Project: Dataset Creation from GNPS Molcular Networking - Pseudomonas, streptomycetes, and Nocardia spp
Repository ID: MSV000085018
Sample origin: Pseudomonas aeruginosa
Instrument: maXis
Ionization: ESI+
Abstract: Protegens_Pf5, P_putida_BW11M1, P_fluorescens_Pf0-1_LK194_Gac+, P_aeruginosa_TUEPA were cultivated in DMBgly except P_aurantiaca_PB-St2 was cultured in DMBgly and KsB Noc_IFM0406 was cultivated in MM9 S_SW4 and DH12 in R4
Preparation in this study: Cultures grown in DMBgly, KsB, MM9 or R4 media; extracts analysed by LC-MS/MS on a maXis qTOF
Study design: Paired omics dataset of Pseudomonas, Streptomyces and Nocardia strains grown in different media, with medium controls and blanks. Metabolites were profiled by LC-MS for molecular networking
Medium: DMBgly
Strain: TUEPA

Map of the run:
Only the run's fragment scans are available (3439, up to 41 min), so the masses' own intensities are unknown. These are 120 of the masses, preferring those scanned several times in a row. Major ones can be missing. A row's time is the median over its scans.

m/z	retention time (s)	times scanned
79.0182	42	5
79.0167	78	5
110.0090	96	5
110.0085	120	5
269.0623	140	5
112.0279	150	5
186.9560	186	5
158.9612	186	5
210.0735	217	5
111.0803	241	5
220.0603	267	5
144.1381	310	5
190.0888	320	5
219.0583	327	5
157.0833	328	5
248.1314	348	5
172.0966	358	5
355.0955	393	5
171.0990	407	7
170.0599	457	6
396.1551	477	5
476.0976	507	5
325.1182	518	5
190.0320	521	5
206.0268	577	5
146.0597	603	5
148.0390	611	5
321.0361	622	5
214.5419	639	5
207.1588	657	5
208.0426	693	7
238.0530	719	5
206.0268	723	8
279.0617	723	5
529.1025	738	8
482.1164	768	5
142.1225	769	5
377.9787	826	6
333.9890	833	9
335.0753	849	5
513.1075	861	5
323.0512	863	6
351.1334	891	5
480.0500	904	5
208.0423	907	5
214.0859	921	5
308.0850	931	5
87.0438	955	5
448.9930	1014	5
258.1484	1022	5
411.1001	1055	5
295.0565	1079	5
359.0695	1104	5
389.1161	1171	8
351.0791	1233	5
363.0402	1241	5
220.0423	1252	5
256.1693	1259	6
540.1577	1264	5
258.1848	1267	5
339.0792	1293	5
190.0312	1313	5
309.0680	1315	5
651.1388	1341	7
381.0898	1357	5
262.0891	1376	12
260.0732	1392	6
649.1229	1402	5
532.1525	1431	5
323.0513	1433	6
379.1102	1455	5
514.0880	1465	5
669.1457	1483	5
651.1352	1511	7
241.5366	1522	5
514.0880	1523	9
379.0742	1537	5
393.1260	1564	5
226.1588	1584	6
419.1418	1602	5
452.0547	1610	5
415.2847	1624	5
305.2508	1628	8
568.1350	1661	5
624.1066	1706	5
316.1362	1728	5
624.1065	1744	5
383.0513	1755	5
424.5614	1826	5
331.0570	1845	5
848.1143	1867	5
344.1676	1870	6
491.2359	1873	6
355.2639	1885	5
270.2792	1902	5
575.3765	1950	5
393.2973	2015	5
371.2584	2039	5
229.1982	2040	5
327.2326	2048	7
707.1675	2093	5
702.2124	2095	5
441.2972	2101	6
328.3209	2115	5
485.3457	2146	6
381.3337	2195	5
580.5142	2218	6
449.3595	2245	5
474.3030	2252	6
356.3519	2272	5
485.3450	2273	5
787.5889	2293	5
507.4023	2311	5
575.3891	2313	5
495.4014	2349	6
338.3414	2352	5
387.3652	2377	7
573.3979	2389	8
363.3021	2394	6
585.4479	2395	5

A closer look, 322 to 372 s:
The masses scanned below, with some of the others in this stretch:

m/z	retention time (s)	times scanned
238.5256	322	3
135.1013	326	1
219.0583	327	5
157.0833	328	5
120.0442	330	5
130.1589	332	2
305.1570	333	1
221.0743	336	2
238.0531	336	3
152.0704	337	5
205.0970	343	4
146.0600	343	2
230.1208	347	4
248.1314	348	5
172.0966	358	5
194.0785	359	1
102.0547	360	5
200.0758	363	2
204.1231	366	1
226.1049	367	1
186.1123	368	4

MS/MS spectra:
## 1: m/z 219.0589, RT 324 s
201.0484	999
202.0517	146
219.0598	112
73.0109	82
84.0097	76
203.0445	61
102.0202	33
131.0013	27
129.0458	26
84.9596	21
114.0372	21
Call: Assigned product ions: 201.0484 C11H9N2S+, 73.0109 C3H5S+. Ion C11H11N2OS+, likely [M+H]+ of C11H10N2OS; structure open.

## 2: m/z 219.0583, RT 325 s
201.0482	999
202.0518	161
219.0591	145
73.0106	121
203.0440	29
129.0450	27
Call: Fragment formulas: 201.0482 C11H9N2S+, 73.0106 C3H5S+. Ion C11H11N2OS+, likely [M+H]+ of C11H10N2OS; structure open.

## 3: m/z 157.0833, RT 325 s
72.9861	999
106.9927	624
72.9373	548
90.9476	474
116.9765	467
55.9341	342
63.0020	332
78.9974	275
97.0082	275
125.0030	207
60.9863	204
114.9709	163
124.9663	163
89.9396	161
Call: Composition C6H14NaO3+; not identified further. Another ion of the same compound would help confirm this. Much of the strong signal is not assigned to this ion.

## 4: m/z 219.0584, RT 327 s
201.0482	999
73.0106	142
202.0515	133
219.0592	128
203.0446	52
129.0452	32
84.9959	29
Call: Ion C11H11N2OS+, likely [M+H]+ of C11H10N2OS; structure open.

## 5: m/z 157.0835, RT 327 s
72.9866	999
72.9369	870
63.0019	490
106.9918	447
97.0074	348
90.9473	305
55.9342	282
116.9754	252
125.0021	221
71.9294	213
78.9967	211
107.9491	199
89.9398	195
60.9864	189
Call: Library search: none. No formula scored well.

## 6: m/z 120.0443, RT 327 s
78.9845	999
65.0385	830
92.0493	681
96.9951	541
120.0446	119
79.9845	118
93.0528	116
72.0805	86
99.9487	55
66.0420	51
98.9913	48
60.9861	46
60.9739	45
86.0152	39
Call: Assigned product ions: 92.0493 C6H6N+, 65.0385 C5H5+. Composition C7H6NO+; not identified further. Much of the strong signal is not assigned to this ion.

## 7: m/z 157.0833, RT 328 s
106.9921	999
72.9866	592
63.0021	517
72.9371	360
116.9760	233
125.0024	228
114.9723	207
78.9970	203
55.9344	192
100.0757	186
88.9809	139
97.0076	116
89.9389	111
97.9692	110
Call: Ion formula probably C6H14NaO3+. Another ion of the same compound would help confirm this. Much of the strong signal is not assigned to this ion.

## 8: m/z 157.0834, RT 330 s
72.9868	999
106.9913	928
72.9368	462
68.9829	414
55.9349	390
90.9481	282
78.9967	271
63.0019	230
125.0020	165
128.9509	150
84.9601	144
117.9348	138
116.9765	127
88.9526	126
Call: Ion formula probably C6H14NaO3+. Another ion of the same compound would help confirm this. Much of the strong signal is not assigned to this ion.

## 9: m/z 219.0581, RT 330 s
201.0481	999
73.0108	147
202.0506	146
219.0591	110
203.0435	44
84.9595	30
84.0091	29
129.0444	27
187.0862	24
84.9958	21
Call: Peaks explained: 201.0481 C11H9N2S+, 73.0108 C3H5S+. Ion C11H11N2OS+, likely [M+H]+ of C11H10N2OS; structure open.

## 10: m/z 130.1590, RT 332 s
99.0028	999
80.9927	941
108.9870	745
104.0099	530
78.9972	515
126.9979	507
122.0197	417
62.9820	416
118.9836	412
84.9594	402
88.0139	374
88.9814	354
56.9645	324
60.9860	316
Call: Ion formula probably C8H20N+. A better scan would help confirm this. Much of the strong signal is not assigned to this ion.

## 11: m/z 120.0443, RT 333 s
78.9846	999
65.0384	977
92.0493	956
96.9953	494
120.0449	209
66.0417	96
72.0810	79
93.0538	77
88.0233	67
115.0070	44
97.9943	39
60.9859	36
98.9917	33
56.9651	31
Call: Assigned ions: 92.0493 C6H6N+, 65.0384 C5H5+. Composition C7H6NO+; not identified further.

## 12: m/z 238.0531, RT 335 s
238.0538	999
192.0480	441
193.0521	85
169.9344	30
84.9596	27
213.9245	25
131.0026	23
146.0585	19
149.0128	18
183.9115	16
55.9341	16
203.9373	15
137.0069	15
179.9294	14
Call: Ion C11H12NO3S+, likely [M+H]+ of C11H11NO3S; structure open. Likely class: Carboxylic acids and derivatives.

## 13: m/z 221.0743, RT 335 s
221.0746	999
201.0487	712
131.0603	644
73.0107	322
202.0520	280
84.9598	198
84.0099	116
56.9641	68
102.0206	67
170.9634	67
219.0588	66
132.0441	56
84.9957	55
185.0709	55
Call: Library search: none. Formula candidates: C11H13N2OS+, score 0.67. If right, neutral C11H12N2OS, [M+H]+. Assuming C11H13N2OS+: assigned product ions: 185.0709 C11H9N2O+, 132.0441 C8H6NO+, 131.0603 C8H7N2+, 73.0107 C3H5S+.

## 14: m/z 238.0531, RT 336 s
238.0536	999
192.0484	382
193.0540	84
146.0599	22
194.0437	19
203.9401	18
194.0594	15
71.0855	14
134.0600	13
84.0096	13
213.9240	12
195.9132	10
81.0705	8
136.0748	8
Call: Peaks explained: 192.0484 C10H10NOS+, 146.0599 C9H8NO+. Ion C11H12NO3S+, likely [M+H]+ of C11H11NO3S; structure open. Likely class: Carboxylic acids and derivatives.

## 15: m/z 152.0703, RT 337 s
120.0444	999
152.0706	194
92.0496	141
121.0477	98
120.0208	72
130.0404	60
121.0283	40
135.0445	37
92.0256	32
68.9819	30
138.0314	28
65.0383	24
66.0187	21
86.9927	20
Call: Fragment formulas: 121.0283 C7H5O2+, 120.0444 C7H6NO+, 92.0496 C6H6N+. Ion C8H10NO2+, likely [M+H]+ of C8H9NO2; structure open.
Chance of each structure for C8H9NO2 [M+H]+: Methyl anthranilate, COC(=O)c1ccccc1N (50%); not listed (50%)

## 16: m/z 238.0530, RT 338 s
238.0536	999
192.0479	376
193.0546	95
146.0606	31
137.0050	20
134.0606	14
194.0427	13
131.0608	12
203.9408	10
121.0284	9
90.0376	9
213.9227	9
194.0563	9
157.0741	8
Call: Assigned product ions: 192.0479 C10H10NOS+, 146.0606 C9H8NO+, 137.0050 C7H5OS+. Ion C11H12NO3S+, likely [M+H]+ of C11H11NO3S; structure open. Likely class: Carboxylic acids and derivatives.

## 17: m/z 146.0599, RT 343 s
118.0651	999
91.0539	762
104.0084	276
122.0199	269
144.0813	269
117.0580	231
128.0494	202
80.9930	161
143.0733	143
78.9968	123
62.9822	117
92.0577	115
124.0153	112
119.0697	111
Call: Assigned ions: 118.0651 C8H8N+, 91.0539 C7H7+. Composition C9H8NO+; not identified further. Possibly formed in the source.

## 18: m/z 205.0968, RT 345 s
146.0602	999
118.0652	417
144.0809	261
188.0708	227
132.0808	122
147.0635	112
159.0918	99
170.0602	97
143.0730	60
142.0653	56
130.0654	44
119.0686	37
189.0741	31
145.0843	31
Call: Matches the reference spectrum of Tryptophan. Formula C11H12N2O2, ion [M+H]+, structure NC(Cc1c[nH]c2ccccc12)C(=O)O.

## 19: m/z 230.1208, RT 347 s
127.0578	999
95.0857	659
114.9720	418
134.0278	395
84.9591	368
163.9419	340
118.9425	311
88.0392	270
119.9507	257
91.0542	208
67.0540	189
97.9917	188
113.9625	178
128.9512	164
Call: Assigned product ions: 134.0278 C4H8NO2S+, 127.0578 C7H11S+, 95.0857 C7H11+, 91.0542 C7H7+, 88.0392 C3H6NO2+, 67.0540 C5H7+. Ion formula probably C11H20NO2S+.

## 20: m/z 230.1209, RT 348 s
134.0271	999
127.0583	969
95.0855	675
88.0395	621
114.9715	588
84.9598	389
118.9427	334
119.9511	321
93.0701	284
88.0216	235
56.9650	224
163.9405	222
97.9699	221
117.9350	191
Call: Assigned ions: 134.0271 C4H8NO2S+, 127.0583 C7H11S+, 95.0855 C7H11+, 93.0701 C7H9+, 88.0395 C3H6NO2+, 88.0216 C3H6NS+. Ion formula probably C11H20NO2S+.

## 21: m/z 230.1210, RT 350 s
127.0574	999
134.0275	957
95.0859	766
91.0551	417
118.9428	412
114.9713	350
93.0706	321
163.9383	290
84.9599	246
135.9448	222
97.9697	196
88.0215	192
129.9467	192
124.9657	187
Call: Assigned product ions: 134.0275 C4H8NO2S+, 127.0574 C7H11S+. Ion formula probably C11H20NO2S+. Likely class: Carboxylic acids and derivatives.

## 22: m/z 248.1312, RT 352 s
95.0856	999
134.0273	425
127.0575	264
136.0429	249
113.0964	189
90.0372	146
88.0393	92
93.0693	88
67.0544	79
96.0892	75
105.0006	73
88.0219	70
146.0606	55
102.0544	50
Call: Assigned ions: 134.0273 C4H8NO2S+, 95.0856 C7H11+. Ion C11H22NO3S+, likely [M+H]+ of C11H21NO3S; structure open.

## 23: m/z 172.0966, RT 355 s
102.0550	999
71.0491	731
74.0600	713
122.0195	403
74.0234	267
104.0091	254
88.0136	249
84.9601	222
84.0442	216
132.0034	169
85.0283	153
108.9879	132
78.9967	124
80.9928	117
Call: Peaks explained: 102.0550 C4H8NO2+, 74.0600 C3H8NO+, 74.0234 C2H4NO2+, 71.0491 C4H7O+. Tentatively C4-homoserine lactone, CCCC(=O)NC1CCOC1=O (C8H13NO3, [M+H]+). Likely class: Carboxylic acids and derivatives.
Chance of each structure for C8H13NO3 [M+H]+: C4-homoserine lactone, CCCC(=O)NC1CCOC1=O (50%); not listed (50%)

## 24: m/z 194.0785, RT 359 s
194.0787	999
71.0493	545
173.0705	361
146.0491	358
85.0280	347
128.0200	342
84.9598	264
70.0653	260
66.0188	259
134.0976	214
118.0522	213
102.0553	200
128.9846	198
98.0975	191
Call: Elutes with scan 23, and the two masses fit one molecule, C8H13NO3, as [M+H]+ there and [M+Na]+ here. That would make the ion C8H13NNaO3+.

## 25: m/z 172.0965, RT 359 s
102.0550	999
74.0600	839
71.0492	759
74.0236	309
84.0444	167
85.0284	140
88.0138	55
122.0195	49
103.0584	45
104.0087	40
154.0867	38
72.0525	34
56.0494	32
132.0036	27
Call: Peaks explained: 102.0550 C4H8NO2+, 74.0600 C3H8NO+. [M+H]+ of C4-homoserine lactone (C8H13NO3); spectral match. CCCC(=O)NC1CCOC1=O Isomers are not excluded.

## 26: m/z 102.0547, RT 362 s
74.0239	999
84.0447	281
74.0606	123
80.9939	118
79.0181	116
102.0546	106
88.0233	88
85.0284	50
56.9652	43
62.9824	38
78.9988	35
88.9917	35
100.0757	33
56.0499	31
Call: Assigned ions: 85.0284 C4H5O2+, 84.0447 C4H6NO+, 74.0606 C3H8NO+, 74.0239 C2H4NO2+. Ion C4H8NO2+, likely [M+H]+ of C4H7NO2; structure open.
Chance of each structure: Homoserine lactone, NC1CCOC1=O as [M+H]+ (6%); Homoserine, NC(CCO)C(=O)O as [M+H-H2O]+ (6%); not listed (88%)

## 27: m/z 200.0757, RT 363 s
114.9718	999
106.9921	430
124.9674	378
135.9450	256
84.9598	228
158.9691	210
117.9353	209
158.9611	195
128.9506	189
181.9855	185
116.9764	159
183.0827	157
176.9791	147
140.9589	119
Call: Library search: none. No formula scored well.

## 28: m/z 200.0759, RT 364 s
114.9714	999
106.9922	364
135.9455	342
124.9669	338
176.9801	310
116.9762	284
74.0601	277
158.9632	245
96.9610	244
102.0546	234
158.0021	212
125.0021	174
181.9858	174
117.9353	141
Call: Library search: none. No formula scored well. Small ions: 74.0601 C3H8NO+.

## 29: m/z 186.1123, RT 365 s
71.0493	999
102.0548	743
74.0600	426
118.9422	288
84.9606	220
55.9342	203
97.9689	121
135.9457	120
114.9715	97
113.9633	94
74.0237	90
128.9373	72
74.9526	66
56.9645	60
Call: Ion C9H16NO3+, likely [M+H]+ of C9H15NO3; structure open.

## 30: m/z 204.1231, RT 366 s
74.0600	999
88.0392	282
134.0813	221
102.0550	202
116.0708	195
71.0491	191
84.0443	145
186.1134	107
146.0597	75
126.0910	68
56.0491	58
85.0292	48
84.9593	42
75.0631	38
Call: Peaks explained: 134.0813 C5H12NO3+, 116.0708 C5H10NO2+, 102.0550 C4H8NO2+, 88.0392 C3H6NO2+, 74.0600 C3H8NO+, 71.0491 C4H7O+. Composition C9H18NO4+; not identified further.

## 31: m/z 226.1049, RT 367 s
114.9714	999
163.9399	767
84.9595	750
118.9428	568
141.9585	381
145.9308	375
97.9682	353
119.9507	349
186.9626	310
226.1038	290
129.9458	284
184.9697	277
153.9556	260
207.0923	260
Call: Composition C9H17NNaO4+; not identified further. Another ion of the same compound would help confirm this. Much of the strong signal is not assigned to this ion.

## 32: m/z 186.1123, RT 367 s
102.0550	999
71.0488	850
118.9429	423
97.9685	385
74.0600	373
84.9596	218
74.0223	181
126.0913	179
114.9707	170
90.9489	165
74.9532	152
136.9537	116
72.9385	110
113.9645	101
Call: Peaks explained: 126.0913 C7H12NO+, 102.0550 C4H8NO2+, 74.0600 C3H8NO+, 71.0488 C4H7O+. Ion C9H16NO3+, likely [M+H]+ of C9H15NO3; structure open.

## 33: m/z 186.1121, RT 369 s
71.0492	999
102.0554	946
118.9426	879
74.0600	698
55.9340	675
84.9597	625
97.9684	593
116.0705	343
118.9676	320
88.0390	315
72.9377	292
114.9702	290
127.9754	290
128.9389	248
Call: Assigned product ions: 102.0554 C4H8NO2+, 74.0600 C3H8NO+, 71.0492 C4H7O+. Ion C9H16NO3+, likely [M+H]+ of C9H15NO3; structure open. Much of the strong signal is not assigned to this ion.

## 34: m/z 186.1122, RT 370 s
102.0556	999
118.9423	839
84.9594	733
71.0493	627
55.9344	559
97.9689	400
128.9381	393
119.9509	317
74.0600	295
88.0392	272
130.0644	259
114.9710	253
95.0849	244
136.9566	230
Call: Assigned ions: 102.0556 C4H8NO2+, 88.0392 C3H6NO2+, 74.0600 C3H8NO+, 71.0493 C4H7O+. Ion C9H16NO3+, likely [M+H]+ of C9H15NO3; structure open. Much of the strong signal is not assigned to this ion.

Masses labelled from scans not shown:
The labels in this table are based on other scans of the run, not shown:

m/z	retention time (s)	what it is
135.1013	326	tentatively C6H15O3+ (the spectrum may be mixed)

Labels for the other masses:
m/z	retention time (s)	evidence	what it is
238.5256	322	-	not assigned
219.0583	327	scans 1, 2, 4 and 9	probably C11H10N2OS [M+H]+
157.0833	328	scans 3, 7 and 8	probably C6H14NaO3+ (the spectrum may be mixed)
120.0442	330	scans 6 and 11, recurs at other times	probably C7H6NO+ (the spectrum may be mixed) (perhaps background, or a peak's tail)
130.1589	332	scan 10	tentatively C8H20N+ (the spectrum may be mixed)
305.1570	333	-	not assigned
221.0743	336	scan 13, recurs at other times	not assigned (perhaps background, or a peak's tail)
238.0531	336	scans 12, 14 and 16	probably C11H11NO3S [M+H]+
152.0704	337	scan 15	probably C8H9NO2 [M+H]+
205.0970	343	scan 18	putatively Tryptophan, C11H12N2O2 [M+H]+
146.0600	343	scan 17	C9H8NO+
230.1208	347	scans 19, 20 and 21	tentatively C11H20NO2S+
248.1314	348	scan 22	probably C11H21NO3S [M+H]+
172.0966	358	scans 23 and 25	putatively C4-homoserine lactone, C8H13NO3 [M+H]+
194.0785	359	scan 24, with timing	probably [M+Na]+ of the molecule that gives 172.0966 (putatively C4-homoserine lactone)
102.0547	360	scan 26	probably C4H7NO2 [M+H]+
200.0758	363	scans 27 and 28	not assigned
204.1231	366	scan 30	C9H18NO4+
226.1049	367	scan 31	probably C9H17NNaO4+ (the spectrum may be mixed)
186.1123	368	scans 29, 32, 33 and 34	probably C9H15NO3 [M+H]+

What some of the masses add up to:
- At 358 s, 2 masses probably come from one molecule, putatively C4-homoserine lactone (C8H13NO3): 172.0966 [M+H]+ and 194.0785 [M+Na]+.